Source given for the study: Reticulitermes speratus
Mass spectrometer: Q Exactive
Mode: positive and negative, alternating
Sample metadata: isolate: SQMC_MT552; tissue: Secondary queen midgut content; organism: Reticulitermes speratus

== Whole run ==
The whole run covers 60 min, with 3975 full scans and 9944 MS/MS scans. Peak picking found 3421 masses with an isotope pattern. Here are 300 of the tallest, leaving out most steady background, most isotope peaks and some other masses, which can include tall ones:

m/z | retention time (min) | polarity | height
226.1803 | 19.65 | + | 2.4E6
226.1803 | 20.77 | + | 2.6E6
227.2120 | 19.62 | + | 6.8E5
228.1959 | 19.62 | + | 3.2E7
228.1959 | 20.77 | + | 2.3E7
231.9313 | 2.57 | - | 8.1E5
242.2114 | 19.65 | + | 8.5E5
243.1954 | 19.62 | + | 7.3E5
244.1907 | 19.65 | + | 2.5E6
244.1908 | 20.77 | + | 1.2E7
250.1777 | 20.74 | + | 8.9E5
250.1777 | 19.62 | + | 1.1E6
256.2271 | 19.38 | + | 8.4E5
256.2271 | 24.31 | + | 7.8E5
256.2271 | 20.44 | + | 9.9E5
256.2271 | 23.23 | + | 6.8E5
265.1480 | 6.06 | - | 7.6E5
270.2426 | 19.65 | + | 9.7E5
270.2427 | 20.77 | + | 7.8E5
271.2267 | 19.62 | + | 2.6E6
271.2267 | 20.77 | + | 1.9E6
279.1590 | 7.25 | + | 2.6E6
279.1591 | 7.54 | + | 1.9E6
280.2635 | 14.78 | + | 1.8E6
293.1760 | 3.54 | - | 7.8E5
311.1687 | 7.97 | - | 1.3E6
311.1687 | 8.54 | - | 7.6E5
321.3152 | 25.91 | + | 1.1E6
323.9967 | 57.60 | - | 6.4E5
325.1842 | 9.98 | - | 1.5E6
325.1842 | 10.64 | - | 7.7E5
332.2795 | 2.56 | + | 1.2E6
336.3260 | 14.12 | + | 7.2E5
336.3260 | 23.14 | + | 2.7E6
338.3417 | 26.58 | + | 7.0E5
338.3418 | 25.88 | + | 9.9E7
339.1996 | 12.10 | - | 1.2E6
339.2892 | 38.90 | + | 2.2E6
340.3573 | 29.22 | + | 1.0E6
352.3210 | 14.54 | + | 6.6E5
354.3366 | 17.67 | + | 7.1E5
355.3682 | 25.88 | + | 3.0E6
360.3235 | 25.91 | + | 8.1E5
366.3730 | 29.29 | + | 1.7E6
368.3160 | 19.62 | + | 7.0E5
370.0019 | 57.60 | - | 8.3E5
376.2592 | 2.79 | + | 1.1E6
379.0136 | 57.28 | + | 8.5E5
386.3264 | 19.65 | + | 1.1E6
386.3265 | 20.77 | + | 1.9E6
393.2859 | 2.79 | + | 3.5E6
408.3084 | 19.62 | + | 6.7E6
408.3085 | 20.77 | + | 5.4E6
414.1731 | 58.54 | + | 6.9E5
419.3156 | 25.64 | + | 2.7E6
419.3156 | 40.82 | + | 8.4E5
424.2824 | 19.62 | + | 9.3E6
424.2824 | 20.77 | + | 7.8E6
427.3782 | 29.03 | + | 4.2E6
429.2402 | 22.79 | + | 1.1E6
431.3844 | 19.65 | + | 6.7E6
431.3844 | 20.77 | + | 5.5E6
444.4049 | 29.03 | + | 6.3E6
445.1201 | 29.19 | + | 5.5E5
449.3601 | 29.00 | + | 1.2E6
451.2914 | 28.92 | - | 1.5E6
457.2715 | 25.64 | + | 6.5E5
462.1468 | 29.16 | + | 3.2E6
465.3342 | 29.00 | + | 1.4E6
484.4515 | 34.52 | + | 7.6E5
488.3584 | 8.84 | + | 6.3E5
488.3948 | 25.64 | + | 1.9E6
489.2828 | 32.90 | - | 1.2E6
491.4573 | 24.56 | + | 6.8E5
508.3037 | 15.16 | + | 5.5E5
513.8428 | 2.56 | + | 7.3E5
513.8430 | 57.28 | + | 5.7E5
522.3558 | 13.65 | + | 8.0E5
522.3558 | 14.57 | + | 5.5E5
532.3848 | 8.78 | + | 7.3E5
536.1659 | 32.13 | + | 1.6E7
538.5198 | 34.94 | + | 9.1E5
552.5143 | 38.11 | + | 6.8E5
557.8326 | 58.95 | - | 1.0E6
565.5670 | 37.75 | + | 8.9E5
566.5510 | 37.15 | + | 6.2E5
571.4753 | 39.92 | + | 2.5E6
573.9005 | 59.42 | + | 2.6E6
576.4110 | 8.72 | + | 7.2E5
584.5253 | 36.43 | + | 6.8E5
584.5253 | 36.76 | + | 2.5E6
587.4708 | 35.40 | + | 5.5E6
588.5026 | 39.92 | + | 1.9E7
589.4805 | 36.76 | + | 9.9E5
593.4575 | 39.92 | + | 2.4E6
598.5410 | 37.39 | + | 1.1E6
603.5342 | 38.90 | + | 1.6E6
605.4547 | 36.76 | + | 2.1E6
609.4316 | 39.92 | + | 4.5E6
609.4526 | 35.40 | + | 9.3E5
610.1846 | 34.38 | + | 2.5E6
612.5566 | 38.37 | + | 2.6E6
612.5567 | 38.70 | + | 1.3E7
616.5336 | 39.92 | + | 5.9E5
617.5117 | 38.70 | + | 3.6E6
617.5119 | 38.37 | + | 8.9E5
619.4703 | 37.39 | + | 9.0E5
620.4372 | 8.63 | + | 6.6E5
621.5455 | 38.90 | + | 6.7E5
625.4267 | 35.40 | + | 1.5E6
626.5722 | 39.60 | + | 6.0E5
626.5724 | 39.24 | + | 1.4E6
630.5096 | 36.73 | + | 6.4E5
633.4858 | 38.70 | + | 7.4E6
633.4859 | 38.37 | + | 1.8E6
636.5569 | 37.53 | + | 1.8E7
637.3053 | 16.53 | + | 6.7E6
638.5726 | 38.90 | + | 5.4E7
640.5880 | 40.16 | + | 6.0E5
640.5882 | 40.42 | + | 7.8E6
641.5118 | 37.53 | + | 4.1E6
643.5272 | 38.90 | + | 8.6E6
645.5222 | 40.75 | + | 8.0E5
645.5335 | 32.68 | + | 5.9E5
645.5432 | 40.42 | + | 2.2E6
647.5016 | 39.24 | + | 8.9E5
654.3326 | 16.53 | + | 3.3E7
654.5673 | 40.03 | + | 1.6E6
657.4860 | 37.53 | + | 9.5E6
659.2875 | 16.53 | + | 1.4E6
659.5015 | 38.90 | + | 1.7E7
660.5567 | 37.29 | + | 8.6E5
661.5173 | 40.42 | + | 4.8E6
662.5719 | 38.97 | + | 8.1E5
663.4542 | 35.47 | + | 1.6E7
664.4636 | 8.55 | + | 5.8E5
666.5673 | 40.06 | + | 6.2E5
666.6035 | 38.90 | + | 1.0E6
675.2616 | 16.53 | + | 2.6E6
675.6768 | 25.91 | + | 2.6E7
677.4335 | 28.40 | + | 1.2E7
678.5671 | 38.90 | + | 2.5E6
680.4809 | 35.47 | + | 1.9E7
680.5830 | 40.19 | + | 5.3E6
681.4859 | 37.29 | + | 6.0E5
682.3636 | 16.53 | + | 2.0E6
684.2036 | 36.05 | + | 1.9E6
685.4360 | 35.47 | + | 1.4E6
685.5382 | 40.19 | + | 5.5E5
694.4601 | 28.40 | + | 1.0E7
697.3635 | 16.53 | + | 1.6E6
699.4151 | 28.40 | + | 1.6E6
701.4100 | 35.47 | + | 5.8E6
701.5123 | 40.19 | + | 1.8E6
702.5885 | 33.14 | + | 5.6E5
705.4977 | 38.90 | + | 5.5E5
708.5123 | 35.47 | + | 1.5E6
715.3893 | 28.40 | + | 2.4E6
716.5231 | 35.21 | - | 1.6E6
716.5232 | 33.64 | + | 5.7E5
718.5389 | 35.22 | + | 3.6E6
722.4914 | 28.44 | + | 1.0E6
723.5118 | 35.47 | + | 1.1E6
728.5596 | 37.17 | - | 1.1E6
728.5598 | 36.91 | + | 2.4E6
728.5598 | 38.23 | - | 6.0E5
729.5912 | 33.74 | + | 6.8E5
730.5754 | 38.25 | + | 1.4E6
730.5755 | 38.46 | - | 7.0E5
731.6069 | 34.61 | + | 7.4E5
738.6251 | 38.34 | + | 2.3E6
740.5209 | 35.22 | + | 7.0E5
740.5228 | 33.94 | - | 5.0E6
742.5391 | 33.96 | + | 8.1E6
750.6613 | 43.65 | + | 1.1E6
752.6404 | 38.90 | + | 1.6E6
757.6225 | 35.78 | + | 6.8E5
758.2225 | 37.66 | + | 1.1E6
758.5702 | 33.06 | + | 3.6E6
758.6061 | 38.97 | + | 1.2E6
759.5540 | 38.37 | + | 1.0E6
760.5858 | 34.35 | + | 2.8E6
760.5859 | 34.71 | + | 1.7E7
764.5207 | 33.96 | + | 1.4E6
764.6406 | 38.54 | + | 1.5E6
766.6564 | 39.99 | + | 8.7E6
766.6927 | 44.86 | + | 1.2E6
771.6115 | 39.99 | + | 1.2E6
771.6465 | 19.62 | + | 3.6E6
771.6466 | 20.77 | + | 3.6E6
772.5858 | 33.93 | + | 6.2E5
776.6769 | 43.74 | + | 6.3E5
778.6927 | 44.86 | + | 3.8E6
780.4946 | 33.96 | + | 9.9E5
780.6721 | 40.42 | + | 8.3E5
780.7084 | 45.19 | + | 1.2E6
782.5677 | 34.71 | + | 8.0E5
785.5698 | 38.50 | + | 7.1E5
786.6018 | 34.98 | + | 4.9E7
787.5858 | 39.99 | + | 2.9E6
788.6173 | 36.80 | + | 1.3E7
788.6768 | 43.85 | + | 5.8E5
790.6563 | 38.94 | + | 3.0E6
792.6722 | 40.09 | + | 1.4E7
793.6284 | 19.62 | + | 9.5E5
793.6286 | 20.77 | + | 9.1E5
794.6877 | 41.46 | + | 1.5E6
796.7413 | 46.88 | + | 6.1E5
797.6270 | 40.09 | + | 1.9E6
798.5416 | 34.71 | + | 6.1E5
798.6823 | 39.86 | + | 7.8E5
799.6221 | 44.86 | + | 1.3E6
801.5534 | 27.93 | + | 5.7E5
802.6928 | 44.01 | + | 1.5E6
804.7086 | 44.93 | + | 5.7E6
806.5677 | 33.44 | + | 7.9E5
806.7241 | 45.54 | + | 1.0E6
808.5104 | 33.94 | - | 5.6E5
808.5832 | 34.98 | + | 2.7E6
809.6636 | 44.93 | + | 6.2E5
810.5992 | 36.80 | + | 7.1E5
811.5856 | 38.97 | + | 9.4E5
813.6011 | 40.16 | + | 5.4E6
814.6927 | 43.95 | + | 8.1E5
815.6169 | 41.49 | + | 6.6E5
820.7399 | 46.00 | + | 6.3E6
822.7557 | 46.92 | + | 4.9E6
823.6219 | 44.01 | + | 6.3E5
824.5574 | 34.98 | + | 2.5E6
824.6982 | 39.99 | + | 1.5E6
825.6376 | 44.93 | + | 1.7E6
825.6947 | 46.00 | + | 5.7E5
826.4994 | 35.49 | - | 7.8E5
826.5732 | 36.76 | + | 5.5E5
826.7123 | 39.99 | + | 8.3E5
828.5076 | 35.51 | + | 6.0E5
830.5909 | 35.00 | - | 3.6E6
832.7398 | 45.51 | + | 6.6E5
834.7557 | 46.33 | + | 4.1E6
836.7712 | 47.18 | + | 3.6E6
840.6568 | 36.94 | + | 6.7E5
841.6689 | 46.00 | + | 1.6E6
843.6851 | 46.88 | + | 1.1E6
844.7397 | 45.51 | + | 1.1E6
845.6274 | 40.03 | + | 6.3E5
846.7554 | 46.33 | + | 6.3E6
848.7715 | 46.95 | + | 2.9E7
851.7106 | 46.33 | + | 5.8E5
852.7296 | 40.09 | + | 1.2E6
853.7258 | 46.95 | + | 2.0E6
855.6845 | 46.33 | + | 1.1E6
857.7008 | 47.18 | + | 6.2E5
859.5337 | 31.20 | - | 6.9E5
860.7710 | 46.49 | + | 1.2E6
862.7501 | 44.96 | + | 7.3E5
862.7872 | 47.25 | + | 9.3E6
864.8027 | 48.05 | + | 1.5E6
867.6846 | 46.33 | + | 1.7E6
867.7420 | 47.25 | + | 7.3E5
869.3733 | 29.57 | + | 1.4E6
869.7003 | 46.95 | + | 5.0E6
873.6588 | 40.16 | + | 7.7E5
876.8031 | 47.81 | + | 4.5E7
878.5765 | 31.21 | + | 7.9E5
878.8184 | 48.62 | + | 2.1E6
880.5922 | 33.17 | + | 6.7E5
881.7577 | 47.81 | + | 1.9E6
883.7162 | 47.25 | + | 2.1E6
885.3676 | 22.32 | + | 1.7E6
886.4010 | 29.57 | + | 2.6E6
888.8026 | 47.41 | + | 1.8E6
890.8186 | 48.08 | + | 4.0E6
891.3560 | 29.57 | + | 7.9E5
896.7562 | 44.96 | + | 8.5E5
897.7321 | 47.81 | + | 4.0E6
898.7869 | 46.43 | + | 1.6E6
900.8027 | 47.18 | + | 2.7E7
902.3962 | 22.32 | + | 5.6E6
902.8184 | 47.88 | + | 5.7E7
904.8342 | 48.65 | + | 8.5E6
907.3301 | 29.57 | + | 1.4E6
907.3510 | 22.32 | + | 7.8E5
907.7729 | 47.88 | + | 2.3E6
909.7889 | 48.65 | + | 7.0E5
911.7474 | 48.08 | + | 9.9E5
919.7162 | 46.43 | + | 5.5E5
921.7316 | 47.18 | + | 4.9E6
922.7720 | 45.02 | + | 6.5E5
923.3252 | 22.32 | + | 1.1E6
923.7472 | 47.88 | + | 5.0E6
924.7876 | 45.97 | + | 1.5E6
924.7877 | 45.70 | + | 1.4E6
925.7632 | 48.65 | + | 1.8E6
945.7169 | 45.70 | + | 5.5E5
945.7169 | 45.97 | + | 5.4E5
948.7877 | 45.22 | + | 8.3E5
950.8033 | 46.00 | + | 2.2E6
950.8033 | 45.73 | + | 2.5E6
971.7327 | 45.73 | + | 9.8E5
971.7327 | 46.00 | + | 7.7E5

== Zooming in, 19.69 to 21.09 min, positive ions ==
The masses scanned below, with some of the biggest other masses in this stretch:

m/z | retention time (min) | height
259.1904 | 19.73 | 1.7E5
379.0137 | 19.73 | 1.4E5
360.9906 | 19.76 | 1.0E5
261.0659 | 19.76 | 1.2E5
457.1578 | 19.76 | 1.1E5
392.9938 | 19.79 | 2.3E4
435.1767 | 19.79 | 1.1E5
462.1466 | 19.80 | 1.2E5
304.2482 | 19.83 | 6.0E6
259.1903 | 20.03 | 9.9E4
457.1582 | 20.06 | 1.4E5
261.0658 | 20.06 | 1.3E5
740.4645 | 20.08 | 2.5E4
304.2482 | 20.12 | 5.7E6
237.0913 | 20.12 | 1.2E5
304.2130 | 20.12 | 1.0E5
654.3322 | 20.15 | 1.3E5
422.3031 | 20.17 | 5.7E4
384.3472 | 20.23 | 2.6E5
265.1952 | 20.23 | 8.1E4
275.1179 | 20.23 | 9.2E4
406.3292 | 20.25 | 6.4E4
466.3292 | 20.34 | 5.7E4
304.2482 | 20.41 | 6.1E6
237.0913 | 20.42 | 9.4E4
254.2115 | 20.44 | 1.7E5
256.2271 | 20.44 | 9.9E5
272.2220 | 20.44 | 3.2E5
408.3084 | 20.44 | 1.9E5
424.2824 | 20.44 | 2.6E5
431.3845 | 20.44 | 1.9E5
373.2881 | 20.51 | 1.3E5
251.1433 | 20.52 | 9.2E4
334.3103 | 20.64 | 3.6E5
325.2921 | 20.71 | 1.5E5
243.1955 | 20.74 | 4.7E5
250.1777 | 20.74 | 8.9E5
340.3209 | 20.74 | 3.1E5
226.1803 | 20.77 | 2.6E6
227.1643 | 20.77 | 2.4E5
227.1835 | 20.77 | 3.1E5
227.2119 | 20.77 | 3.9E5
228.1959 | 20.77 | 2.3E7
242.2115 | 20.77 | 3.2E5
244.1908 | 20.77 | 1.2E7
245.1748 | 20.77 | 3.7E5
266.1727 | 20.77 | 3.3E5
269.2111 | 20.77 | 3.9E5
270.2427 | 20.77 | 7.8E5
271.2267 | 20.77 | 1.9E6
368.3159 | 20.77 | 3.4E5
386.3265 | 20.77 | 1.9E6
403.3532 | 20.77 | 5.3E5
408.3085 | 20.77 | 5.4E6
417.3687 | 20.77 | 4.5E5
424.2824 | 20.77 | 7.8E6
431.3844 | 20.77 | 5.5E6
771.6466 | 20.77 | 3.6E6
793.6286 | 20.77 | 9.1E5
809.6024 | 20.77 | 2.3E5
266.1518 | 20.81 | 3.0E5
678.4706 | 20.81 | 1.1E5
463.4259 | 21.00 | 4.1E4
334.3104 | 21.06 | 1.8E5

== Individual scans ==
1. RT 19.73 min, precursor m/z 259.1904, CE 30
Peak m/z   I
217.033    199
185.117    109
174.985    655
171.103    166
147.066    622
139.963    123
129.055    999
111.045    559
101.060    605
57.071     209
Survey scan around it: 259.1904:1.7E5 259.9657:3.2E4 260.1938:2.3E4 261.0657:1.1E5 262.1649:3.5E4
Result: [M+H]+ of C14H26O4; best candidate, uncertain: dibutyladipate, CCCCOC(=O)CCCCC(=O)OCCCC. Confidence 0.54. Class: Fatty Acyls.
Chance of each structure for C14H26O4 [M+H]+: dibutyladipate, CCCCOC(=O)CCCCC(=O)OCCCC 0.54; Diisobutyl adipate, CC(C)COC(=O)CCCCC(=O)OCC(C)C 0.19; none of these 0.27
Peaks: 57.071 C4H9+; 101.060 C5H9O2+; 111.045 C6H7O2+; 129.055 C6H9O3+; 147.066 C6H11O4+; 171.103 C9H15O3+; 185.117 C10H17O3+

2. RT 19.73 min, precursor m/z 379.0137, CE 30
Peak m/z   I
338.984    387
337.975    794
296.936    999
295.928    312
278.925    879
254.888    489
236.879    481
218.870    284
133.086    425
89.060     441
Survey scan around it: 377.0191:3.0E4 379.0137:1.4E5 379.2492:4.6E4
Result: Likely inorganic or metal-containing ion. Confidence 0.80.

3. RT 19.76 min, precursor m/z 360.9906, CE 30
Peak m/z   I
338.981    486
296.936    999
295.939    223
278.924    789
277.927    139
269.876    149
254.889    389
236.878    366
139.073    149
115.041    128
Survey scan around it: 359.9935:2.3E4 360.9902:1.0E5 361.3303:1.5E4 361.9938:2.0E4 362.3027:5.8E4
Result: Likely inorganic or metal-containing ion. Confidence 0.80.

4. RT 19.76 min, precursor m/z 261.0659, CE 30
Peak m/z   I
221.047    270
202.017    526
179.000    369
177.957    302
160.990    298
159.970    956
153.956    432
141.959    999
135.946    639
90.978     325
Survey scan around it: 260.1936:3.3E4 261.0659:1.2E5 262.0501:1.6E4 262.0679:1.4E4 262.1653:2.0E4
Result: Likely iron adduct ion: FeC9H19NO4+. Confidence 0.83.

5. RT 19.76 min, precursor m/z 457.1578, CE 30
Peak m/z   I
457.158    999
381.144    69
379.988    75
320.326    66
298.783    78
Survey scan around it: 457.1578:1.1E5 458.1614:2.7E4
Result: Composition C21H26N2NaO8+; not identified further. Another ion of the same compound would help confirm this.

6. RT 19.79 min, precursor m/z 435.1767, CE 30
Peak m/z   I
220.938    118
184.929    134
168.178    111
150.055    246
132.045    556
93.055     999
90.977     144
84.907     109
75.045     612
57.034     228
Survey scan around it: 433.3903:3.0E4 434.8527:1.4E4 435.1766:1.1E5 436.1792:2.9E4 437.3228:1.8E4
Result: Tentative composition C21H27N2O8+. Confidence 0.63.
Chance of each structure for C21H26N2O8 [M+H]+: O=C(Nc1ccc(Cc2ccc(NC(=O)OCC(O)CO)cc2)cc1)OCC(O)CO (in silico) 0.18; none of these 0.82
Peaks: 57.034 C3H5O+; 75.045 C3H7O2+; 93.055 C3H9O3+; 132.045 C8H6NO+; 150.055 C8H8NO2+

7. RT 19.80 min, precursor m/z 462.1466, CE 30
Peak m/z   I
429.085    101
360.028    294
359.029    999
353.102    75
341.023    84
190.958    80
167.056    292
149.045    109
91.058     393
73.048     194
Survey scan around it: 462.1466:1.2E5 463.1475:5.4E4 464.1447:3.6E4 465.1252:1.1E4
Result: Likely siloxane background ion. Confidence 0.95.

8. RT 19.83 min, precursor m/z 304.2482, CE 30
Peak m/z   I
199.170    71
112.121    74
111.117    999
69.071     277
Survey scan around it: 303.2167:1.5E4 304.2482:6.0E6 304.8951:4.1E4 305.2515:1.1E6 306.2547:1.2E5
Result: Likely 2,2,4-Trimethyl-1,3-pentadienol diisobutyrate, CC(C)C(=O)OCC(C)(C)C(OC(=O)C(C)C)C(C)C (C16H30O4, [M+NH4]+). Confidence 0.87. Class: Carboxylic acids and derivatives.
Chance of each structure for C16H30O4 [M+NH4]+: 2,2,4-Trimethyl-1,3-pentadienol diisobutyrate, CC(C)C(=O)OCC(C)(C)C(OC(=O)C(C)C)C(C)C 0.87; (3-butanoyloxy-2,2,4-trimethylpentyl) butanoate, CCCC(=O)OCC(C)(C)C(OC(=O)CCC)C(C)C 0.04; none of these 0.09
Peaks: 69.071 C5H9+; 111.117 C8H15+; 199.170 C12H23O2+

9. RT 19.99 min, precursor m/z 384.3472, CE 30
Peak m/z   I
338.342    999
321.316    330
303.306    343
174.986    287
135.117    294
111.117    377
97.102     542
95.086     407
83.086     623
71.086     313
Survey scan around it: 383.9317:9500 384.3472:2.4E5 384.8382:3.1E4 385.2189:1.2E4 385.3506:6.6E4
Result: Ion C23H46NO3+, likely [M+H]+ of C23H45NO3; structure open. Confidence 0.94.
Chance of each structure for C23H45NO3 [M+H]+: 23-amino-23-oxotricosanoic acid, NC(=O)CCCCCCCCCCCCCCCCCCCCCC(=O)O 0.14; none of these 0.86
Peaks: 71.086 C5H11+; 83.086 C6H11+; 95.086 C7H11+; 97.102 C7H13+; 111.117 C8H15+; 135.117 C10H15+; 303.306 C22H39+; 321.316 C22H41O+

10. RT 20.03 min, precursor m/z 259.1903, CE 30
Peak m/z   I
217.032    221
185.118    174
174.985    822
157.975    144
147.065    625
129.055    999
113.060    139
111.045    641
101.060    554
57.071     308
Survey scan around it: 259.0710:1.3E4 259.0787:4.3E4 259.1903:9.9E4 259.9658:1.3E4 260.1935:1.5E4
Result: [M+H]+ of C14H26O4; best candidate, uncertain: dibutyladipate, CCCCOC(=O)CCCCC(=O)OCCCC. Confidence 0.55. Class: Fatty Acyls.
Chance of each structure for C14H26O4 [M+H]+: dibutyladipate, CCCCOC(=O)CCCCC(=O)OCCCC 0.55; Diisobutyl adipate, CC(C)COC(=O)CCCCC(=O)OCC(C)C 0.19; none of these 0.26
Peaks: 57.071 C4H9+; 101.060 C5H9O2+; 111.045 C6H7O2+; 113.060 C6H9O2+; 129.055 C6H9O3+; 147.065 C6H11O4+; 185.118 C10H17O3+

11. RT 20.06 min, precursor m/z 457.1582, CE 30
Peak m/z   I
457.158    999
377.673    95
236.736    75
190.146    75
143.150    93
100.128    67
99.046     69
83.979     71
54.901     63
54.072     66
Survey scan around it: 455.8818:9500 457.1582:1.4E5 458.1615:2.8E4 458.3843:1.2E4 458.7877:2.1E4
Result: Composition C21H26N2NaO8+; not identified further. Another ion of the same compound would help confirm this.

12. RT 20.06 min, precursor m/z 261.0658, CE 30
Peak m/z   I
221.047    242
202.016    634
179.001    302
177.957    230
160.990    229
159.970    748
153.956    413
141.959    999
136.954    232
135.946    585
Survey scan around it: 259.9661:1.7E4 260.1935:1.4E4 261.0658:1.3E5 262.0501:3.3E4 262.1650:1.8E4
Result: Likely iron adduct ion: FeC9H19NO4+. Confidence 0.83.

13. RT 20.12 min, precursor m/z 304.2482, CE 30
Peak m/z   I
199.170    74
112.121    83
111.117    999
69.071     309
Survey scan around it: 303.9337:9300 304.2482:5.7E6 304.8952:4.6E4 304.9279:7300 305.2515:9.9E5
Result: Likely 2,2,4-Trimethyl-1,3-pentadienol diisobutyrate, CC(C)C(=O)OCC(C)(C)C(OC(=O)C(C)C)C(C)C (C16H30O4, [M+NH4]+). Confidence 0.87. Class: Carboxylic acids and derivatives.
Chance of each structure for C16H30O4 [M+NH4]+: 2,2,4-Trimethyl-1,3-pentadienol diisobutyrate, CC(C)C(=O)OCC(C)(C)C(OC(=O)C(C)C)C(C)C 0.87; (3-butanoyloxy-2,2,4-trimethylpentyl) butanoate, CCCC(=O)OCC(C)(C)C(OC(=O)CCC)C(C)C 0.04; none of these 0.09
Peaks: 69.071 C5H9+; 111.117 C8H15+; 199.170 C12H23O2+

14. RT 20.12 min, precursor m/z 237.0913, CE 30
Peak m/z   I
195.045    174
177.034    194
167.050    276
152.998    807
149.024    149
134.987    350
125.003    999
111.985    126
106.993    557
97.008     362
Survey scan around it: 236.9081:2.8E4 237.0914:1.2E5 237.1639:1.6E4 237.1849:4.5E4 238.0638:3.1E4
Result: Unknown. The spectrum may be mixed.

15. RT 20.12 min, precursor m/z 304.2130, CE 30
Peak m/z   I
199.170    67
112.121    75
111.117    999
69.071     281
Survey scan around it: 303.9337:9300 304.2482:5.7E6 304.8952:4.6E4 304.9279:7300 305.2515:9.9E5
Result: No annotation. The spectrum may be mixed.

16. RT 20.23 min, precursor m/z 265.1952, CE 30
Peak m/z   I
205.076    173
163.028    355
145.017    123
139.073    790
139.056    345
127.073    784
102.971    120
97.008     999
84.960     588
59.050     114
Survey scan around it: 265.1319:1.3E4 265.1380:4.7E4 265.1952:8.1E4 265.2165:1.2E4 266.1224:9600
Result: Not annotated.

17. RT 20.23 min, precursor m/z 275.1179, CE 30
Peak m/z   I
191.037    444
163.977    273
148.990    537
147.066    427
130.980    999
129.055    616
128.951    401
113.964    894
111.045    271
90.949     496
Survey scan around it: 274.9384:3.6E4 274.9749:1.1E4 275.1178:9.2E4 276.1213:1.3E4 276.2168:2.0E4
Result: Likely iron adduct ion: FeC11H25NO3+. Confidence 0.91.

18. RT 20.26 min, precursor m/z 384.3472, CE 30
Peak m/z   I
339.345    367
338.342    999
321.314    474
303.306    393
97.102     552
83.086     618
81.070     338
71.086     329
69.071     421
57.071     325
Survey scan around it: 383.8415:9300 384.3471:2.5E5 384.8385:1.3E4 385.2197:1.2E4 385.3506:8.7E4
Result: Ion C23H46NO3+, likely [M+H]+ of C23H45NO3; structure open. Confidence 0.92.
Chance of each structure for C23H45NO3 [M+H]+: 23-amino-23-oxotricosanoic acid, NC(=O)CCCCCCCCCCCCCCCCCCCCCC(=O)O 0.14; none of these 0.86
Peaks: 57.071 C4H9+; 69.071 C5H9+; 71.086 C5H11+; 81.070 C6H9+; 83.086 C6H11+; 97.102 C7H13+; 303.306 C22H39+; 338.342 C22H44NO+

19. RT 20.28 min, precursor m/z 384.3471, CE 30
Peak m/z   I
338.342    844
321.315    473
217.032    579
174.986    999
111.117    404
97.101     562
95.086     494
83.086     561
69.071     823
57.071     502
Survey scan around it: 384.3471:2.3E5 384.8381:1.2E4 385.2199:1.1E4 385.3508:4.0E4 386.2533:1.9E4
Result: Ion C23H46NO3+, likely [M+H]+ of C23H45NO3; structure open. Confidence 0.81.
Chance of each structure for C23H45NO3 [M+H]+: 23-amino-23-oxotricosanoic acid, NC(=O)CCCCCCCCCCCCCCCCCCCCCC(=O)O 0.27; none of these 0.73
Peaks: 57.071 C4H9+; 69.071 C5H9+; 83.086 C6H11+; 95.086 C7H11+; 97.101 C7H13+; 111.117 C8H15+; 338.342 C22H44NO+

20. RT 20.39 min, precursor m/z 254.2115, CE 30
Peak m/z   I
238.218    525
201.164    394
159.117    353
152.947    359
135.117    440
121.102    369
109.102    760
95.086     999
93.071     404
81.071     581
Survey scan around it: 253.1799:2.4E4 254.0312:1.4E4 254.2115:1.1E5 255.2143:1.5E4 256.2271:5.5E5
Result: Composition C15H28NO2+; not identified further. Confidence 1.00.
Peaks: 81.071 C6H9+; 93.071 C7H9+; 95.086 C7H11+; 109.102 C8H13+; 121.102 C9H13+; 135.117 C10H15+; 159.117 C12H15+; 201.164 C15H21+

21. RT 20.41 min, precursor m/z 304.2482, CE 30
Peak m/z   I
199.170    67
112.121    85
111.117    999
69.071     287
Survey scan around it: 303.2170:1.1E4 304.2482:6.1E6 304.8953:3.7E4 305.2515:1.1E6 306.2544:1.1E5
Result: Likely 2,2,4-Trimethyl-1,3-pentadienol diisobutyrate, CC(C)C(=O)OCC(C)(C)C(OC(=O)C(C)C)C(C)C (C16H30O4, [M+NH4]+). Confidence 0.87. Class: Carboxylic acids and derivatives.
Chance of each structure for C16H30O4 [M+NH4]+: 2,2,4-Trimethyl-1,3-pentadienol diisobutyrate, CC(C)C(=O)OCC(C)(C)C(OC(=O)C(C)C)C(C)C 0.87; (3-butanoyloxy-2,2,4-trimethylpentyl) butanoate, CCCC(=O)OCC(C)(C)C(OC(=O)CCC)C(C)C 0.04; none of these 0.09
Peaks: 69.071 C5H9+; 111.117 C8H15+; 199.170 C12H23O2+

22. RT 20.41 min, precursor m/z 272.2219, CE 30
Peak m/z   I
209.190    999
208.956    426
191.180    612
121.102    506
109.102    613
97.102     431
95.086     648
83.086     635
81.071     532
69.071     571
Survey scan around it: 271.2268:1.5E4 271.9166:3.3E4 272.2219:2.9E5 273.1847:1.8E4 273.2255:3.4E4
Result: Composition C15H30NO3+; not identified further. Confidence 1.00.
Peaks: 69.071 C5H9+; 81.071 C6H9+; 83.086 C6H11+; 95.086 C7H11+; 97.102 C7H13+; 109.102 C8H13+; 121.102 C9H13+; 191.180 C14H23+; 209.190 C14H25O+

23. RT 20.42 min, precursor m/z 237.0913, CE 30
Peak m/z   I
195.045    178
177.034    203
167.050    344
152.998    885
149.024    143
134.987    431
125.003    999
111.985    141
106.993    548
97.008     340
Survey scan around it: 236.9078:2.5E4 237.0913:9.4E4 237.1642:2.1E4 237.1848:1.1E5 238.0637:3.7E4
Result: Unknown. The spectrum may be mixed.

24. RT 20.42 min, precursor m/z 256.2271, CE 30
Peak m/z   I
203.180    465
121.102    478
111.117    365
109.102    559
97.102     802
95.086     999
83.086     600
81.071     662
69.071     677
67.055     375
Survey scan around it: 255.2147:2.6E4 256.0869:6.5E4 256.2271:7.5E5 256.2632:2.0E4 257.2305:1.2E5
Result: Ion C15H30NO2+, likely [M+NH4]+ of C15H26O2; structure open. Confidence 0.88.
Peaks: 67.055 C5H7+; 69.071 C5H9+; 81.071 C6H9+; 83.086 C6H11+; 95.086 C7H11+; 97.102 C7H13+; 109.102 C8H13+; 111.117 C8H15+; 121.102 C9H13+; 203.180 C15H23+

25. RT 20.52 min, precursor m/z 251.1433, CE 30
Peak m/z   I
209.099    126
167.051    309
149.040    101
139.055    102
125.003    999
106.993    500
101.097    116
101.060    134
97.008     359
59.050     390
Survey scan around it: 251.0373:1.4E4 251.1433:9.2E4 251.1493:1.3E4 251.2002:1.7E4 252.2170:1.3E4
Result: No confident match or formula. The spectrum may be mixed.

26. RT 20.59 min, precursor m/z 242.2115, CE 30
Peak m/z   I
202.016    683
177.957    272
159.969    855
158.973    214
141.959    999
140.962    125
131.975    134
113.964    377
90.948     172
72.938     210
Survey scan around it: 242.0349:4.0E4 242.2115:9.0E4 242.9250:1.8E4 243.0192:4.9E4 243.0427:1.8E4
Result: Tentative composition C14H28NO2+. Much of the strong signal is not assigned to this ion.

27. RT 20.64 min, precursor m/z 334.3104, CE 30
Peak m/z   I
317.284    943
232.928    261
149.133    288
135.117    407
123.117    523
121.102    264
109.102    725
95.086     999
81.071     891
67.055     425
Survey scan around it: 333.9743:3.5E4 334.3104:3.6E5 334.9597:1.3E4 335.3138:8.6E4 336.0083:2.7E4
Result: Composition C22H40NO+; not identified further. Confidence 1.00.
Peaks: 67.055 C5H7+; 81.071 C6H9+; 95.086 C7H11+; 109.102 C8H13+; 121.102 C9H13+; 123.117 C9H15+; 135.117 C10H15+; 149.133 C11H17+; 317.284 C22H37O+

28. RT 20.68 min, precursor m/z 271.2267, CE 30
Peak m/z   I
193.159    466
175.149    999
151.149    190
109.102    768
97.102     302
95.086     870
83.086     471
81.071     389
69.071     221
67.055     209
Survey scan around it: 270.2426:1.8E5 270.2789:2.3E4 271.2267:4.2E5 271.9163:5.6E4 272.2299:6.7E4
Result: Ion C16H31O3+, likely [M+H]+ of C16H30O3; structure open. Confidence 0.86.
Peaks: 67.055 C5H7+; 69.071 C5H9+; 81.071 C6H9+; 83.086 C6H11+; 95.086 C7H11+; 97.102 C7H13+; 109.102 C8H13+; 151.149 C11H19+; 175.149 C13H19+; 193.159 C13H21O+

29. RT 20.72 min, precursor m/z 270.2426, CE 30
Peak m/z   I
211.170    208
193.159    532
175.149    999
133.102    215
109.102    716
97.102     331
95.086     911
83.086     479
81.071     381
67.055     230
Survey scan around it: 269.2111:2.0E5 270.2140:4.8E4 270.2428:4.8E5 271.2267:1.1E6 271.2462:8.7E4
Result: Composition C16H32NO2+; not identified further. Confidence 0.90.
Peaks: 67.055 C5H7+; 81.071 C6H9+; 83.086 C6H11+; 95.086 C7H11+; 97.102 C7H13+; 109.102 C8H13+; 133.102 C10H13+; 175.149 C13H19+; 193.159 C13H21O+; 211.170 C13H23O2+

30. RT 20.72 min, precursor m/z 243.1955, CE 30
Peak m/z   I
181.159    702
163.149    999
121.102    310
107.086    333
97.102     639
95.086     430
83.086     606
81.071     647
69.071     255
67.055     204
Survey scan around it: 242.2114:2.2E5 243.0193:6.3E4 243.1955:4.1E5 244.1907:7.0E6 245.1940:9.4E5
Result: Composition C14H27O3+; not identified further. Confidence 0.99.
Peaks: 67.055 C5H7+; 69.071 C5H9+; 81.071 C6H9+; 83.086 C6H11+; 95.086 C7H11+; 97.102 C7H13+; 107.086 C8H11+; 121.102 C9H13+; 163.149 C12H19+; 181.159 C12H21O+

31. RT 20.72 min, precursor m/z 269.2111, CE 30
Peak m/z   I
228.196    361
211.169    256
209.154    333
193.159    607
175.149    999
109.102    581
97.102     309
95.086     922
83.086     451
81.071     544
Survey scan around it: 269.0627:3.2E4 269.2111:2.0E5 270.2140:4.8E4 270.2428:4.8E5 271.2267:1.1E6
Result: Tentative composition C16H29O3+. Confidence 0.71.
Peaks: 81.071 C6H9+; 83.086 C6H11+; 95.086 C7H11+; 97.102 C7H13+; 109.102 C8H13+; 175.149 C13H19+; 193.159 C13H21O+; 209.154 C13H21O2+; 211.169 C13H23O2+

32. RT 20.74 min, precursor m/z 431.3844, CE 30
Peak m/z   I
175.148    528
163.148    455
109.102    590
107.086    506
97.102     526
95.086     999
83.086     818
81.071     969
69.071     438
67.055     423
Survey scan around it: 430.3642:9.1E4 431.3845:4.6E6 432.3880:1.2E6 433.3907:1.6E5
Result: Unknown.

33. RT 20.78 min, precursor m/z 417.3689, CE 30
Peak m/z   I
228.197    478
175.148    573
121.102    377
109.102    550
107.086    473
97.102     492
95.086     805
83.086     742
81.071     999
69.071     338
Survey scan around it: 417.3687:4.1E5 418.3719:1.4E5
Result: Not annotated.

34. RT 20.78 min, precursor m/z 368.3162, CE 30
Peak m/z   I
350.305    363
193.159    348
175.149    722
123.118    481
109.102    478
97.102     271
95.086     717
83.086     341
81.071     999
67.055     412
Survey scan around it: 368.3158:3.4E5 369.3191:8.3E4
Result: Composition C22H42NO3+; not identified further. Confidence 0.98.
Peaks: 67.055 C5H7+; 81.071 C6H9+; 83.086 C6H11+; 95.086 C7H11+; 97.102 C7H13+; 109.102 C8H13+; 123.118 C9H15+; 175.149 C13H19+; 193.159 C13H21O+

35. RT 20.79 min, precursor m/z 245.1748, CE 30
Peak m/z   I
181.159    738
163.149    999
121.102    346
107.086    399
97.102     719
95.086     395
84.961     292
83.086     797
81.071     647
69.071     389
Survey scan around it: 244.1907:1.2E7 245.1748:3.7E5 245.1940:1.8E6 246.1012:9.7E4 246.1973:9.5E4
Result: Tentatively Brassylic acid, O=C(O)CCCCCCCCCCCC(=O)O or a related isomer (C13H24O4, [M+H]+). Confidence 0.57. The spectrum may be mixed.
Chance of each structure for C13H24O4 [M+H]+: Brassylic acid, O=C(O)CCCCCCCCCCCC(=O)O 0.47; none of these 0.53
Peaks: 69.071 C5H9+; 81.071 C6H9+; 83.086 C6H11+; 95.086 C7H11+; 97.102 C7H13+; 107.086 C8H11+; 121.102 C9H13+; 163.149 C12H19+; 181.159 C12H21O+

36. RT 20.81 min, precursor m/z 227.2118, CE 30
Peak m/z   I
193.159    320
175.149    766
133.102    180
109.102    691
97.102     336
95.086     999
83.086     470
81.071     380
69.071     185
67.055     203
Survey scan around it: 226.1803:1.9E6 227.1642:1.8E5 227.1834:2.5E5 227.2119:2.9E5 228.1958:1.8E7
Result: Composition C13H27N2O+; not identified further. Confidence 0.97.
Peaks: 67.055 C5H7+; 69.071 C5H9+; 81.071 C6H9+; 83.086 C6H11+; 95.086 C7H11+; 97.102 C7H13+; 109.102 C8H13+

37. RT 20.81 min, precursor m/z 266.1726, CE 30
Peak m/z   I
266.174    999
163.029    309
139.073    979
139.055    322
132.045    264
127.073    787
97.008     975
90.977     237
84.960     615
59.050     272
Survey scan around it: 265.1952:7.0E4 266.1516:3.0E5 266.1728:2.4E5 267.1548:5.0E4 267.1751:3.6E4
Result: Composition C13H25NNaO3+; not identified further. Another ion of the same compound would help confirm this. The spectrum may be mixed.

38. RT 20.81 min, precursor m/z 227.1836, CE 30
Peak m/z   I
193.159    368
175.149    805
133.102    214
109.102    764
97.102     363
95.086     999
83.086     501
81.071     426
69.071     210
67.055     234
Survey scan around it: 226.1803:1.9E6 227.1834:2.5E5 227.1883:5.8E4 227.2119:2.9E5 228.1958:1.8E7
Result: Tentative composition C13H24NO2+. The selected precursor is its M+1 isotope peak. Confidence 0.66. The spectrum may be mixed.

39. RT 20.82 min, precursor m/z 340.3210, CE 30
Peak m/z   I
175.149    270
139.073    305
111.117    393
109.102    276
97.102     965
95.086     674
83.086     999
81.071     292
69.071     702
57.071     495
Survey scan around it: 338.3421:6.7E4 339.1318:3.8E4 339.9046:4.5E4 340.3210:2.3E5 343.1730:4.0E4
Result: Composition C21H42NO2+; not identified further. Confidence 1.00.
Peaks: 57.071 C4H9+; 69.071 C5H9+; 81.071 C6H9+; 83.086 C6H11+; 95.086 C7H11+; 97.102 C7H13+; 109.102 C8H13+; 111.117 C8H15+; 175.149 C13H19+

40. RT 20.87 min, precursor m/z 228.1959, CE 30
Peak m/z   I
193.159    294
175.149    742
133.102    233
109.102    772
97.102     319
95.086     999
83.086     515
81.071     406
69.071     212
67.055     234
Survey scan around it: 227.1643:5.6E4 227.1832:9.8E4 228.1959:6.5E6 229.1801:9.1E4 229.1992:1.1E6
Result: Composition C13H26NO2+; not identified further. Confidence 1.00. Class: Fatty Acyls.
Peaks: 67.055 C5H7+; 69.071 C5H9+; 81.071 C6H9+; 83.086 C6H11+; 95.086 C7H11+; 97.102 C7H13+; 109.102 C8H13+; 133.102 C10H13+; 175.149 C13H19+; 193.159 C13H21O+

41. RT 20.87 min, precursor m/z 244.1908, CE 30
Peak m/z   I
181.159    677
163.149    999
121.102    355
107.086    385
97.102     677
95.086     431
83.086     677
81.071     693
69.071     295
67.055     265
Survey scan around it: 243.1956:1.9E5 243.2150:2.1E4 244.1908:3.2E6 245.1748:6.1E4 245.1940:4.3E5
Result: Ion C13H26NO3+, likely [M+H]+ of C13H25NO3; structure open. Confidence 0.91. Class: Fatty Acyls.
Chance of each structure for C13H25NO3 [M+H]+: 13-amino-13-oxotridecanoic acid, NC(=O)CCCCCCCCCCCC(=O)O (in silico) 0.13; none of these 0.87
Peaks: 67.055 C5H7+; 69.071 C5H9+; 81.071 C6H9+; 83.086 C6H11+; 95.086 C7H11+; 97.102 C7H13+; 107.086 C8H11+; 121.102 C9H13+; 163.149 C12H19+; 181.159 C12H21O+

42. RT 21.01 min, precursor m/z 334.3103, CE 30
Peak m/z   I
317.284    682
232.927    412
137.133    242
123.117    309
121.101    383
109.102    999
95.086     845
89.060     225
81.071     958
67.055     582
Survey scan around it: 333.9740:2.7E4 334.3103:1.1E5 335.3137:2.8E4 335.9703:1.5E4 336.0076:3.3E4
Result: Composition C22H40NO+; not identified further. Confidence 0.95.
Peaks: 67.055 C5H7+; 81.071 C6H9+; 95.086 C7H11+; 109.102 C8H13+; 121.101 C9H13+; 123.117 C9H15+; 137.133 C10H17+; 317.284 C22H37O+

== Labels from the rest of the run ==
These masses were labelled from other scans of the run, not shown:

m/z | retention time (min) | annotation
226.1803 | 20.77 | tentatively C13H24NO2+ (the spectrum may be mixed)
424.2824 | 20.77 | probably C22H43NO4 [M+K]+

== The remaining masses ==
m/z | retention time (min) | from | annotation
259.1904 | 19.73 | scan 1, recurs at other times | tentatively dibutyladipate, C14H26O4 [M+H]+, usually a lab contaminant (perhaps background, or a peak's tail)
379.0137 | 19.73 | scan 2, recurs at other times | probably an inorganic or metal-containing ion (perhaps background, or a peak's tail)
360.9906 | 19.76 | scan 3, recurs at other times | probably an inorganic or metal-containing ion (perhaps background, or a peak's tail)
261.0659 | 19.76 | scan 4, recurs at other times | probably an iron adduct ion (perhaps background, or a peak's tail)
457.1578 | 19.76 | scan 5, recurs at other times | probably C21H26N2NaO8+ (perhaps background, or a peak's tail)
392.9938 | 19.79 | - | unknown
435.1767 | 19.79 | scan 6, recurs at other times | tentatively C21H27N2O8+ (perhaps background, or a peak's tail)
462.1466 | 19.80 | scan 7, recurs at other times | probably a siloxane background ion (perhaps background, or a peak's tail)
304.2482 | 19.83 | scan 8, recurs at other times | likely 2,2,4-Trimethyl-1,3-pentadienol diisobutyrate, C16H30O4 [M+NH4]+, usually a lab contaminant (perhaps background, or a peak's tail)
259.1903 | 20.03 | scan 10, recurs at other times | tentatively dibutyladipate, C14H26O4 [M+H]+, usually a lab contaminant (perhaps background, or a peak's tail)
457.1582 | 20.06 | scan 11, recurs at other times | probably C21H26N2NaO8+ (perhaps background, or a peak's tail)
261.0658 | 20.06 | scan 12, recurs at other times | probably an iron adduct ion (perhaps background, or a peak's tail)
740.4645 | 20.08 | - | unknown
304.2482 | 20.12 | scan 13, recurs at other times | likely 2,2,4-Trimethyl-1,3-pentadienol diisobutyrate, C16H30O4 [M+NH4]+, usually a lab contaminant (perhaps background, or a peak's tail)
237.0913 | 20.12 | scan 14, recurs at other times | unknown (perhaps background, or a peak's tail)
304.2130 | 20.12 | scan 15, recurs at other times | unknown (perhaps background, or a peak's tail)
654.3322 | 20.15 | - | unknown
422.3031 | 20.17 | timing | probably [M+K]+ of the molecule that gives 384.3472 (C23H45NO3)
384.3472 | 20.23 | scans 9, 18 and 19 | probably C23H45NO3 [M+H]+
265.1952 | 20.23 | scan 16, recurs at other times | unknown (perhaps background, or a peak's tail)
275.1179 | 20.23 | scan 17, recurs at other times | probably an iron adduct ion (perhaps background, or a peak's tail)
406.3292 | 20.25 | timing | probably [M+Na]+ of the molecule that gives 384.3472 (C23H45NO3)
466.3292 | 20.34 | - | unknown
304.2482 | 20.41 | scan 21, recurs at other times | likely 2,2,4-Trimethyl-1,3-pentadienol diisobutyrate, C16H30O4 [M+NH4]+, usually a lab contaminant (perhaps background, or a peak's tail)
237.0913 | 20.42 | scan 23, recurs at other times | unknown (perhaps background, or a peak's tail)
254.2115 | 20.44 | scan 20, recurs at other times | C15H28NO2+ (perhaps background, or a peak's tail)
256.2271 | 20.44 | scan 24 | probably C15H26O2 [M+NH4]+
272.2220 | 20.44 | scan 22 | C15H30NO3+
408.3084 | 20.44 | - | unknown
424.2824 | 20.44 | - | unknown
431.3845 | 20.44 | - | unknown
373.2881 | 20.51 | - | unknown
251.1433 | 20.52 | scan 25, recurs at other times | unknown (perhaps background, or a peak's tail)
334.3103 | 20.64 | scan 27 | C22H40NO+
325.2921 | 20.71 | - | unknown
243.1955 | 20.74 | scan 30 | C14H27O3+
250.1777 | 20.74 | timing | probably [M+Na]+ of the molecule that gives 228.1959 (C13H25NO2)
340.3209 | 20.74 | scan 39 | C21H42NO2+
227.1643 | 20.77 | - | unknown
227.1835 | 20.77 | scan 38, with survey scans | probably an isotope peak of 226.1803
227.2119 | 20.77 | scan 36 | C13H27N2O+
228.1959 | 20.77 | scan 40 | C13H26NO2+, which with 250.1777 and 266.1518 fits [M+H]+ of C13H25NO2
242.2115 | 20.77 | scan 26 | tentatively C14H28NO2+ (the spectrum may be mixed)
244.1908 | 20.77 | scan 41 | probably C13H25NO3 [M+H]+
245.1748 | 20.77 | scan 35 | tentatively Brassylic acid or an isomer, C13H24O4 [M+H]+ (the spectrum may be mixed), usually a lab contaminant
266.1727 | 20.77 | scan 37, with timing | probably [M+Na]+ of the molecule that gives 244.1908 (C13H25NO3)
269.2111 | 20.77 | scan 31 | tentatively C16H29O3+
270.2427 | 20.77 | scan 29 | C16H32NO2+
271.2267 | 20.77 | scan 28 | probably C16H30O3 [M+H]+
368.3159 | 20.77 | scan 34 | C22H42NO3+
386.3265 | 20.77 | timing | probably [M+H]+ of the molecule that gives 424.2824 (C22H43NO4)
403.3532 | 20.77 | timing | probably [M+NH4]+ of the molecule that gives 424.2824 (C22H43NO4)
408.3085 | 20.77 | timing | probably [M+Na]+ of the molecule that gives 424.2824 (C22H43NO4)
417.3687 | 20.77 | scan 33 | unknown
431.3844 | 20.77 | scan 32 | unknown
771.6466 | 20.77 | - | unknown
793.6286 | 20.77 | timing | probably [2M+Na]+ of the molecule that gives 424.2824 (C22H43NO4)
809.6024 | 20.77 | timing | probably [2M+K]+ of the molecule that gives 424.2824 (C22H43NO4)
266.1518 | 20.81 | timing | probably [M+K]+ of the molecule that gives 228.1959 (C13H25NO2)
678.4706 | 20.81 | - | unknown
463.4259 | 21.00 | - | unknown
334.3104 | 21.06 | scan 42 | C22H40NO+

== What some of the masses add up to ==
- At 20.23 min, 3 masses probably come from one molecule, C23H45NO3: 384.3472 [M+H]+, 406.3292 [M+Na]+ and 422.3031 [M+K]+.
- At 20.77 min, 2 masses probably come from one molecule, C13H25NO3: 244.1908 [M+H]+ and 266.1727 [M+Na]+.
- At 20.77 min, 6 masses probably come from one molecule, C22H43NO4: 424.2824 [M+K]+, 386.3265 [M+H]+, 408.3085 [M+Na]+, 403.3532 [M+NH4]+, 793.6286 [2M+Na]+ and 809.6024 [2M+K]+.
- At 20.77 min, 3 masses probably come from one molecule, C13H25NO2: 228.1959 [M+H]+, 250.1777 [M+Na]+ and 266.1518 [M+K]+.